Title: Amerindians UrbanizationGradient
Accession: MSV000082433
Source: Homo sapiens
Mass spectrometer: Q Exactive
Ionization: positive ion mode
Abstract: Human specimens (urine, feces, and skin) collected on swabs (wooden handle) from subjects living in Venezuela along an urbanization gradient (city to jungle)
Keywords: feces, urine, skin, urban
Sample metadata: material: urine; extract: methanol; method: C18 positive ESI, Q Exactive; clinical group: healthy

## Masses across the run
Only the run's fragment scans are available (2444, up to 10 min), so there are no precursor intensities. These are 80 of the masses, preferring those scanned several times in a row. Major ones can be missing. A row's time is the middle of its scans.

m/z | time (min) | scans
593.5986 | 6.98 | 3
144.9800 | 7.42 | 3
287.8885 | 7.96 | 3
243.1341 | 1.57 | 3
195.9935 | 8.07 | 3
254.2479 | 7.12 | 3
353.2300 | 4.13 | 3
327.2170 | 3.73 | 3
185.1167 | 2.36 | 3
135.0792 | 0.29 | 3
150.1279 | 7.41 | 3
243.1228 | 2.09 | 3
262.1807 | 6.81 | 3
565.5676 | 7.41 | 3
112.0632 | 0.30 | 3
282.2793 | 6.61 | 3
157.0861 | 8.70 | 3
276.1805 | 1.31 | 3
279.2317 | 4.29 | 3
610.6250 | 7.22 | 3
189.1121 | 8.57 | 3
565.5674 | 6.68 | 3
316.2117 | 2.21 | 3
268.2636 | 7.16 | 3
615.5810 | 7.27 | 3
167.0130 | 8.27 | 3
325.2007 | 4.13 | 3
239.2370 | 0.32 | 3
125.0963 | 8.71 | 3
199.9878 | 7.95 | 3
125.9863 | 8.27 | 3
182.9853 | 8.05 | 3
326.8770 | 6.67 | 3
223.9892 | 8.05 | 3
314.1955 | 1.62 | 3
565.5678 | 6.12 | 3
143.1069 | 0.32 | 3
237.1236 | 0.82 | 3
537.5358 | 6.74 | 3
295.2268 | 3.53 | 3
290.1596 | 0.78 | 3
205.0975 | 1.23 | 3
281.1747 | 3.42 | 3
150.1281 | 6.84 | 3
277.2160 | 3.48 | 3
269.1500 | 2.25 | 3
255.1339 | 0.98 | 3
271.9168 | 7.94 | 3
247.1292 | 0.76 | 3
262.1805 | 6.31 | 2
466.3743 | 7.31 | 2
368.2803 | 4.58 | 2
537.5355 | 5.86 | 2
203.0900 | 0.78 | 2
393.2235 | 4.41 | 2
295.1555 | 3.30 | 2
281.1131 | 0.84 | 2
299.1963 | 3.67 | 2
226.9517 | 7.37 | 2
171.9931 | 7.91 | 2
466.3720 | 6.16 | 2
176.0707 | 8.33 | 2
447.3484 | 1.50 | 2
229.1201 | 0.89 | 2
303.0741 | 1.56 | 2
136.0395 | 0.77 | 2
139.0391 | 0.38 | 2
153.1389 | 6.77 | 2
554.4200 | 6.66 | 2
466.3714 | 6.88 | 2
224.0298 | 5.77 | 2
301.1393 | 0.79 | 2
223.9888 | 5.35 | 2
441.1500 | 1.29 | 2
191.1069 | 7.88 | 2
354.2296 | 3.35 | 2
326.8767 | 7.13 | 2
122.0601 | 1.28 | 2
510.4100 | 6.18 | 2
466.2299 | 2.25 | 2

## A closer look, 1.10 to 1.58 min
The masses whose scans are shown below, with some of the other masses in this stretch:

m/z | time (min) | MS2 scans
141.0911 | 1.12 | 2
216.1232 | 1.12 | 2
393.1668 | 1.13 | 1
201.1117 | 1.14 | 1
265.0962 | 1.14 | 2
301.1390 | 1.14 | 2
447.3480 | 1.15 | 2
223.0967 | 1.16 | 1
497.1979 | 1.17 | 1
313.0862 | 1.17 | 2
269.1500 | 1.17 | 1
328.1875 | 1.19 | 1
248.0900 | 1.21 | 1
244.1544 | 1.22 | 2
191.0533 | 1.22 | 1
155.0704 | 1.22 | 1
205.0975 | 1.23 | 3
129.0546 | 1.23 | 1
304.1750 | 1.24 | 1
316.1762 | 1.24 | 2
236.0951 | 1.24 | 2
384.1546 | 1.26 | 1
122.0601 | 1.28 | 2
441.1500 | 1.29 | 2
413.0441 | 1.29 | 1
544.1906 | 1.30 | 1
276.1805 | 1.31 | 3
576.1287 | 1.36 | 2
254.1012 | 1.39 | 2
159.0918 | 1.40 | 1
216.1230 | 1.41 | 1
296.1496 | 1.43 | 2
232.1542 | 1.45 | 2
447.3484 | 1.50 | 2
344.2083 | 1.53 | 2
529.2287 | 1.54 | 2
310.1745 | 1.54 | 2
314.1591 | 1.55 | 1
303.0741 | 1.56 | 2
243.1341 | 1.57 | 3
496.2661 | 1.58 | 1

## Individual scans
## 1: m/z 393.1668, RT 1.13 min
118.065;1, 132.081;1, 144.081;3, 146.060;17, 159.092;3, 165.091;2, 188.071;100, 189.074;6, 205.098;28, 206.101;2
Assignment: Ranked ion formulas (unconfirmed): C20H29N2O2S2+, score 0.44.

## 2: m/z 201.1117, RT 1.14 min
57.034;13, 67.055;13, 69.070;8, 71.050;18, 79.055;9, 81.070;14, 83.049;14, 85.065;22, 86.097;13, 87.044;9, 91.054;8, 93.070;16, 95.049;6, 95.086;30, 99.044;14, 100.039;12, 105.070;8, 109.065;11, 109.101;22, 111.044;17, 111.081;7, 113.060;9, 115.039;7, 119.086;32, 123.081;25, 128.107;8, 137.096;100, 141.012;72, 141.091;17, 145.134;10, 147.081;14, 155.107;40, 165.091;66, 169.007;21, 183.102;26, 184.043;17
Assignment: Mass differences fit H2O to 183.102, 2 H2O to 165.091, CH2O2 to 155.107, CH2O2 + H2O to 137.096. By mass alone: 115.039 C5H7O3+, 109.101 C8H13+, 95.086 C7H11+, 93.070 C7H9+, 87.044 C4H7O2+, 83.049 C5H7O+, 81.070 C6H9+, 79.055 C6H7+, 71.050 C4H7O+, 69.070 C5H9+, 67.055 C5H7+, 57.034 C3H5O+.

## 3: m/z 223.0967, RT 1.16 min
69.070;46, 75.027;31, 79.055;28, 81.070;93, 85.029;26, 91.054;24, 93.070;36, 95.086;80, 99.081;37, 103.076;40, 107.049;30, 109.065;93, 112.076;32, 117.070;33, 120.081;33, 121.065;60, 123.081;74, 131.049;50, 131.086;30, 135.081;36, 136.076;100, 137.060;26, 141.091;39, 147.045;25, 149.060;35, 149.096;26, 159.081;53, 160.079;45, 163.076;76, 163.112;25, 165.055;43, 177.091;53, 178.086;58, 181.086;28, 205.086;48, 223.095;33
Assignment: Mass differences fit H2O to 205.086, CH2O2 to 177.091, C2H4O2 to 163.076, CH2O2 + H2O to 159.081. By mass alone: 149.096 C10H13O+, 131.086 C10H11+, 120.081 C8H10N+, 117.070 C9H9+, 109.065 C7H9O+, 95.086 C7H11+, 93.070 C7H9+, 91.054 C7H7+, 85.029 C4H5O2+, 81.070 C6H9+, 79.055 C6H7+, 69.070 C5H9+.

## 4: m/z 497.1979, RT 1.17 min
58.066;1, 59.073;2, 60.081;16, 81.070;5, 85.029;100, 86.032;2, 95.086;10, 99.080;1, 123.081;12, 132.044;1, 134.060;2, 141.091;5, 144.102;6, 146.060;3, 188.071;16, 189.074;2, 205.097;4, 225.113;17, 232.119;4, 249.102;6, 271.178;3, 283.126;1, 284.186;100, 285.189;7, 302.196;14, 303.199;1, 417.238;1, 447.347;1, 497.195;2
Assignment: Tentative composition C19H33N2O13+. Confidence 0.51.
Peak formulas, by exact mass: 60.081 C3H10N+; 81.070 C6H9+; 85.029 C4H5O2+; 95.086 C7H11+; 123.081 C8H11O+; 141.091 C8H13O2+; 144.102 C7H14NO2+; 188.071 C11H10NO2+; 225.113 C12H17O4+; 232.119 C10H18NO5+; 249.102 C16H13N2O+; 284.186 C15H26NO4+; 302.196 C15H28NO5+; 497.195 precursor

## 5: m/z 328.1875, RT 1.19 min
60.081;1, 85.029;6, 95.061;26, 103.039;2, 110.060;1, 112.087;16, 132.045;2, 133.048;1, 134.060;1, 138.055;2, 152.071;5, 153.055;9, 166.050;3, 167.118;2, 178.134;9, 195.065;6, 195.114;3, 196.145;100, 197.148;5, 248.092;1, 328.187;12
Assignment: Ion C15H26N3O5+, likely [M+H]+ of C15H25N3O5; structure open. A better scan would help confirm this. Confidence 0.75.
Peak formulas, by exact mass: 85.029 C4H5O2+; 95.061 C5H7N2+; 112.087 C5H10N3+; 152.071 C8H10NO2+; 153.055 C8H9O3+; 178.134 C10H16N3+; 195.065 C10H11O4+; 196.145 C10H18N3O+; 328.187 precursor

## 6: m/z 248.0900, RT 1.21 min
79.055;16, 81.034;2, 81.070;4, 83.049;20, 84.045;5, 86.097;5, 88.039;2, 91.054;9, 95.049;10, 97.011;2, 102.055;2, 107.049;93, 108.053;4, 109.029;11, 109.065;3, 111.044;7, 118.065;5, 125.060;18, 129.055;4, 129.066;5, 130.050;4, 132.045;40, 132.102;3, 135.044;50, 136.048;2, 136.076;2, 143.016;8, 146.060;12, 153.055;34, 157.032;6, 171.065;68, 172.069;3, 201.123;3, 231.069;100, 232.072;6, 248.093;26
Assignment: Ion C13H14NO4+, likely [M+H]+ of C13H13NO4; structure open. Confidence 0.70.
Peak formulas, by exact mass: 79.055 C6H7+; 83.049 C5H7O+; 84.045 C4H6NO+; 91.054 C7H7+; 95.049 C6H7O+; 107.049 C7H7O+; 109.029 C6H5O2+; 111.044 C6H7O2+; 118.065 C8H8N+; 125.060 C7H9O2+; 130.050 C5H8NO3+; 132.045 C8H6NO+; 135.044 C8H7O2+; 146.060 C9H8NO+; 153.055 C8H9O3+; 171.065 C8H11O4+; 248.093 precursor

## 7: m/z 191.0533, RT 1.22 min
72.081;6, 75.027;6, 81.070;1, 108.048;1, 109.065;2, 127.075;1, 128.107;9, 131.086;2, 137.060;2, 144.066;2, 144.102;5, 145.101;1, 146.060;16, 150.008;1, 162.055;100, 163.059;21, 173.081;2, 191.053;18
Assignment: [M+H]+ of C10H7NO3, probably Kynurenic acid, O=C(O)c1cc(=O)c2ccccc2[nH]1. What was isolated is the M+1 isotope of that ion. Confidence 0.72.

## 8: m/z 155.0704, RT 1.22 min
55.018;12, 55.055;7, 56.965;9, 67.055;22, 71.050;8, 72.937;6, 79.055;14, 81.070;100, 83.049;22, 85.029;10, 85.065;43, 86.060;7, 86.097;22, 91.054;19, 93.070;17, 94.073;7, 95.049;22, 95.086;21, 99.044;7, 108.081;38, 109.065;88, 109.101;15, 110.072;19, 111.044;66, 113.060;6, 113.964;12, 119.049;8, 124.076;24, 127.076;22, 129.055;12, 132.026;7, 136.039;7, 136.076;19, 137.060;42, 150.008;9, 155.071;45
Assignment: Mass differences fit H2O to 137.060, CO to 127.076, CH2O2 to 109.065, C2H2O3 to 81.070. By mass alone: 95.086 C7H11+, 93.070 C7H9+, 91.054 C7H7+, 86.060 C4H8NO+, 85.065 C5H9O+, 85.029 C4H5O2+, 83.049 C5H7O+, 81.070 C6H9+, 79.055 C6H7+, 71.050 C4H7O+, 67.055 C5H7+, 55.055 C4H7+, 55.018 C3H3O+.

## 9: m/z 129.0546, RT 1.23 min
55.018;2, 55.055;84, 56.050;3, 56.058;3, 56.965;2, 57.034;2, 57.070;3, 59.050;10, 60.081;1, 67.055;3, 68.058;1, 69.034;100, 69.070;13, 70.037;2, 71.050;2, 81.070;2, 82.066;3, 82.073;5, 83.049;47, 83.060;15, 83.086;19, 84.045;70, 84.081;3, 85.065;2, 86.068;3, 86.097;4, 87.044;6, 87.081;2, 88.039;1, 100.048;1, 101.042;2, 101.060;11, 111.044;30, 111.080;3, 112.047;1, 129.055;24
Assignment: Ion C6H9O3+, likely [M+H]+ of C6H8O3; structure open. Confidence 0.88.
Peak formulas, by exact mass: 55.055 C4H7+; 59.050 C3H7O+; 69.034 C4H5O+; 83.049 C5H7O+; 87.044 C4H7O2+; 101.060 C5H9O2+; 111.044 C6H7O2+; 129.055 precursor

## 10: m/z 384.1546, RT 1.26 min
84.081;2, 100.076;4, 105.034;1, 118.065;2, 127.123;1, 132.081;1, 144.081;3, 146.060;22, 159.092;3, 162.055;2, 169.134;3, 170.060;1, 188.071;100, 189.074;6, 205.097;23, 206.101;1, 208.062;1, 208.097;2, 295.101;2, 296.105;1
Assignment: Tentative composition C20H22N3O5+. Confidence 0.70. Class: Carboxylic acids and derivatives.
Peak formulas, by exact mass: 146.060 C9H8NO+; 188.071 C11H10NO2+; 205.097 C11H13N2O2+

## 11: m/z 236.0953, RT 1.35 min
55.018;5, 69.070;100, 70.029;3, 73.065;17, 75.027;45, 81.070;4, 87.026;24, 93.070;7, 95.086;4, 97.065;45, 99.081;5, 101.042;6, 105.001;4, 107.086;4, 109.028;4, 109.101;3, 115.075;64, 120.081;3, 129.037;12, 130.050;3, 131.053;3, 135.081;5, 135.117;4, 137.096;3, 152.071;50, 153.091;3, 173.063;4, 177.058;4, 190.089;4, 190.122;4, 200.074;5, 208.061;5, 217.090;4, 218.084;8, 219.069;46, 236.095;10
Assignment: Ion C9H18NO4S+, likely [M+H]+ of C9H17NO4S; structure open. Confidence 0.97. Class: Carboxylic acids and derivatives.
Ranked candidates for C9H17NO4S [M+H]+: 6-(2-amino-2-carboxyethyl)sulfanylhexanoic acid, NC(CSCCCCCC(=O)O)C(=O)O (36%); something else (64%)
Peak formulas, by exact mass: 55.018 C3H3O+; 69.070 C5H9+; 73.065 C4H9O+; 75.027 C3H7S+; 81.070 C6H9+; 87.026 C4H7S+; 93.070 C7H9+; 95.086 C7H11+; 97.065 C6H9O+; 99.081 C6H11O+; 101.042 C5H9S+; 105.001 C3H5O2S+; 107.086 C8H11+; 109.028 C6H5O2+; 115.075 C6H11O2+; 129.037 C6H9OS+; 135.081 C9H11O+; 152.071 C8H10NO2+; 190.089 C8H16NO2S+; 200.074 C9H14NO2S+; 218.084 C9H16NO3S+; 219.069 C9H15O4S+; 236.095 precursor

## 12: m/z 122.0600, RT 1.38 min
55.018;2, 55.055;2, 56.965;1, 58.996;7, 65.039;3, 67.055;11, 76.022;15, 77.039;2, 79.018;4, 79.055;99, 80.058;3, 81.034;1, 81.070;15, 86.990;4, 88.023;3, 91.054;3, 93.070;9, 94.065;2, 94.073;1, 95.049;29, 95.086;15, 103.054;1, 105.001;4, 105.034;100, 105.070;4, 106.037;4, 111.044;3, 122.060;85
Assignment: Ion formula C7H8NO+; adduct and structure open. Confidence 1.00. Class: Benzene and substituted derivatives.
Peak formulas, by exact mass: 67.055 C5H7+; 79.018 C5H3O+; 79.055 C6H7+; 95.049 C6H7O+; 105.034 C7H5O+; 122.060 precursor

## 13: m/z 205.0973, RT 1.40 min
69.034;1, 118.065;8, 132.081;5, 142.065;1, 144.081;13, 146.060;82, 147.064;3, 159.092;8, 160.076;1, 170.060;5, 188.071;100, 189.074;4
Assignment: C11H12N2O2, seen as [M+H]+. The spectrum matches Tryptophan, NC(Cc1c[nH]c2ccccc12)C(=O)O (MSI level 2). Ambiguous: O=C(O)CNCc1c[nH]c2ccccc12 fits too. (Indoles and derivatives).
Peak formulas, by exact mass: 118.065 C8H8N+; 132.081 C9H10N+; 142.065 C10H8N+; 144.081 C10H10N+; 146.060 C9H8NO+; 159.092 C10H11N2+; 160.076 C10H10NO+; 170.060 C11H8NO+; 188.071 C11H10NO2+

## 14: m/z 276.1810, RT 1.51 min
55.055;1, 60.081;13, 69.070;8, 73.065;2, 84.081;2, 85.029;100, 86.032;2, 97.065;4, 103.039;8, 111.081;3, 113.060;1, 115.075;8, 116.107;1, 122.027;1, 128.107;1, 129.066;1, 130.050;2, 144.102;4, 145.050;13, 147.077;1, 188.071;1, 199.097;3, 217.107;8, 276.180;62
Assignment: CAR 6:0;O, C13H25NO5, [M+H]+; acylcarnitine by its class-specific fragments.
Peak formulas, by exact mass: 60.081 C3H10N+; 69.070 C5H9+; 85.029 C4H5O2+; 103.039 C4H7O3+; 115.075 C6H11O2+; 145.050 C6H9O4+; 217.107 C10H17O5+; 276.180 precursor

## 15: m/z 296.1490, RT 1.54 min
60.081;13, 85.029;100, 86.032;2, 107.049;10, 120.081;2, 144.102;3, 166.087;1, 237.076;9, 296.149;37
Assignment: Ion formula C15H22NO5+; adduct and structure open. Confidence 1.00. Class: Fatty Acyls.
Ranked candidates for C15H21NO5 [M+H]+: 4-hydroxyphenylacetoylcarnitine, C[N+](C)(C)CC(CC(=O)[O-])OC(=O)Cc1ccc(O)cc1 (28%); C[N+](C)(C)CC(CC(=O)[O-])OC(=O)Cc1cccc(O)c1 (in silico) (3%); something else (69%)
Peak formulas, by exact mass: 60.081 C3H10N+; 85.029 C4H5O2+; 107.049 C7H7O+; 237.076 C12H13O5+; 296.149 precursor

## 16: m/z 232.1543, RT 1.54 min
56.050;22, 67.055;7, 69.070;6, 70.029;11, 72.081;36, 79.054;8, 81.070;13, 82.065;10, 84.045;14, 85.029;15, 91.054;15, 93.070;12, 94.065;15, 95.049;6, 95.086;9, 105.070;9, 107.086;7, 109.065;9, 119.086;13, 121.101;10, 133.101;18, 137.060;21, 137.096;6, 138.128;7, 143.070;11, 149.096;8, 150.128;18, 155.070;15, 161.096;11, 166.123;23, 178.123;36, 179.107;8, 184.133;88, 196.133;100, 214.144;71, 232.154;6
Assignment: Ion formula C11H22NO4+; adduct and structure open. Confidence 0.99.
Peak formulas, by exact mass: 56.050 C3H6N+; 67.055 C5H7+; 69.070 C5H9+; 70.029 C3H4NO+; 72.081 C4H10N+; 79.054 C6H7+; 81.070 C6H9+; 82.065 C5H8N+; 84.045 C4H6NO+; 85.029 C4H5O2+; 91.054 C7H7+; 93.070 C7H9+; 94.065 C6H8N+; 95.049 C6H7O+; 95.086 C7H11+; 105.070 C8H9+; 107.086 C8H11+; 109.065 C7H9O+; 119.086 C9H11+; 121.101 C9H13+; 133.101 C10H13+; 137.060 C8H9O2+; 137.096 C9H13O+; 138.128 C9H16N+; 143.070 C7H11O3+; 149.096 C10H13O+; 150.128 C10H16N+; 155.070 C8H11O3+; 161.096 C11H13O+; 166.123 C10H16NO+; 178.123 C11H16NO+; 179.107 C11H15O2+; 184.133 C10H18NO2+; 196.133 C11H18NO2+; 214.144 C11H20NO3+; 232.154 precursor

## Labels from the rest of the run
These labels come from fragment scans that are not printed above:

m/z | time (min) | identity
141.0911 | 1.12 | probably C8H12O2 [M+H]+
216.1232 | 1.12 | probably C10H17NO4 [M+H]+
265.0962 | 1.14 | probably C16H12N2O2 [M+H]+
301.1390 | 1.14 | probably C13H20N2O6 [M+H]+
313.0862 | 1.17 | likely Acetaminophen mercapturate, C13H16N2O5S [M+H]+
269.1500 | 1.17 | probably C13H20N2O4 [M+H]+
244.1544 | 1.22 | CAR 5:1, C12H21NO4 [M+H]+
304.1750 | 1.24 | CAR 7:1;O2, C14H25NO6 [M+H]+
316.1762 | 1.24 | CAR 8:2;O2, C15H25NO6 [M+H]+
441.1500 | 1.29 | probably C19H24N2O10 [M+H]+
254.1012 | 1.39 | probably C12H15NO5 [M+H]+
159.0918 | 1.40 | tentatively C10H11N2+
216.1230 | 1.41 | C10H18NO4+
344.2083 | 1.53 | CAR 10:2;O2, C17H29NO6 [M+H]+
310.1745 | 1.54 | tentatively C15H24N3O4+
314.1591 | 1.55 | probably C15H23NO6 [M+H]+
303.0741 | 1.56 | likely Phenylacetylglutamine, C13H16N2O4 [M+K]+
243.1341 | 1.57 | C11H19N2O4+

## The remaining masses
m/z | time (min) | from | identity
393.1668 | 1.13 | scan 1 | unassigned
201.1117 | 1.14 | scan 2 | unassigned
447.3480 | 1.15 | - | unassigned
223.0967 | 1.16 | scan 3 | unassigned
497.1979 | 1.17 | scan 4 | tentatively C19H33N2O13+
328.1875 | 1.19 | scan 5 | probably C15H25N3O5 [M+H]+
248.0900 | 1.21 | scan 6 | probably C13H13NO4 [M+H]+
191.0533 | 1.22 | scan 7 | perhaps an isotope peak of C10H8NO3+
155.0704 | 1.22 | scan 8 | unassigned
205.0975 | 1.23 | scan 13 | putatively Tryptophan or an isomer, C11H12N2O2 [M+H]+
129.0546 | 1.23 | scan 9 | probably C6H8O3 [M+H]+
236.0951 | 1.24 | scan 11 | probably C9H17NO4S [M+H]+
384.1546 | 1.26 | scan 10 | tentatively C20H22N3O5+
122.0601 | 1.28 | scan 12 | C7H8NO+
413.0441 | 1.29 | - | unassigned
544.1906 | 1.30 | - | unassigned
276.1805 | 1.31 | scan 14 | CAR 6:0;O, C13H25NO5 [M+H]+
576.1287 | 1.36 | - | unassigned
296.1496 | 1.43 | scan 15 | C15H22NO5+
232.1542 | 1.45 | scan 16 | C11H22NO4+
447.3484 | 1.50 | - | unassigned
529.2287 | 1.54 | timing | probably [2M+H]+ of the molecule that gives 303.0741 (likely Phenylacetylglutamine)
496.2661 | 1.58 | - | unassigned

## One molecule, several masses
- At 1.56 min, 2 masses probably come from one molecule, likely Phenylacetylglutamine (C13H16N2O4): 303.0741 [M+K]+ and 529.2287 [2M+H]+.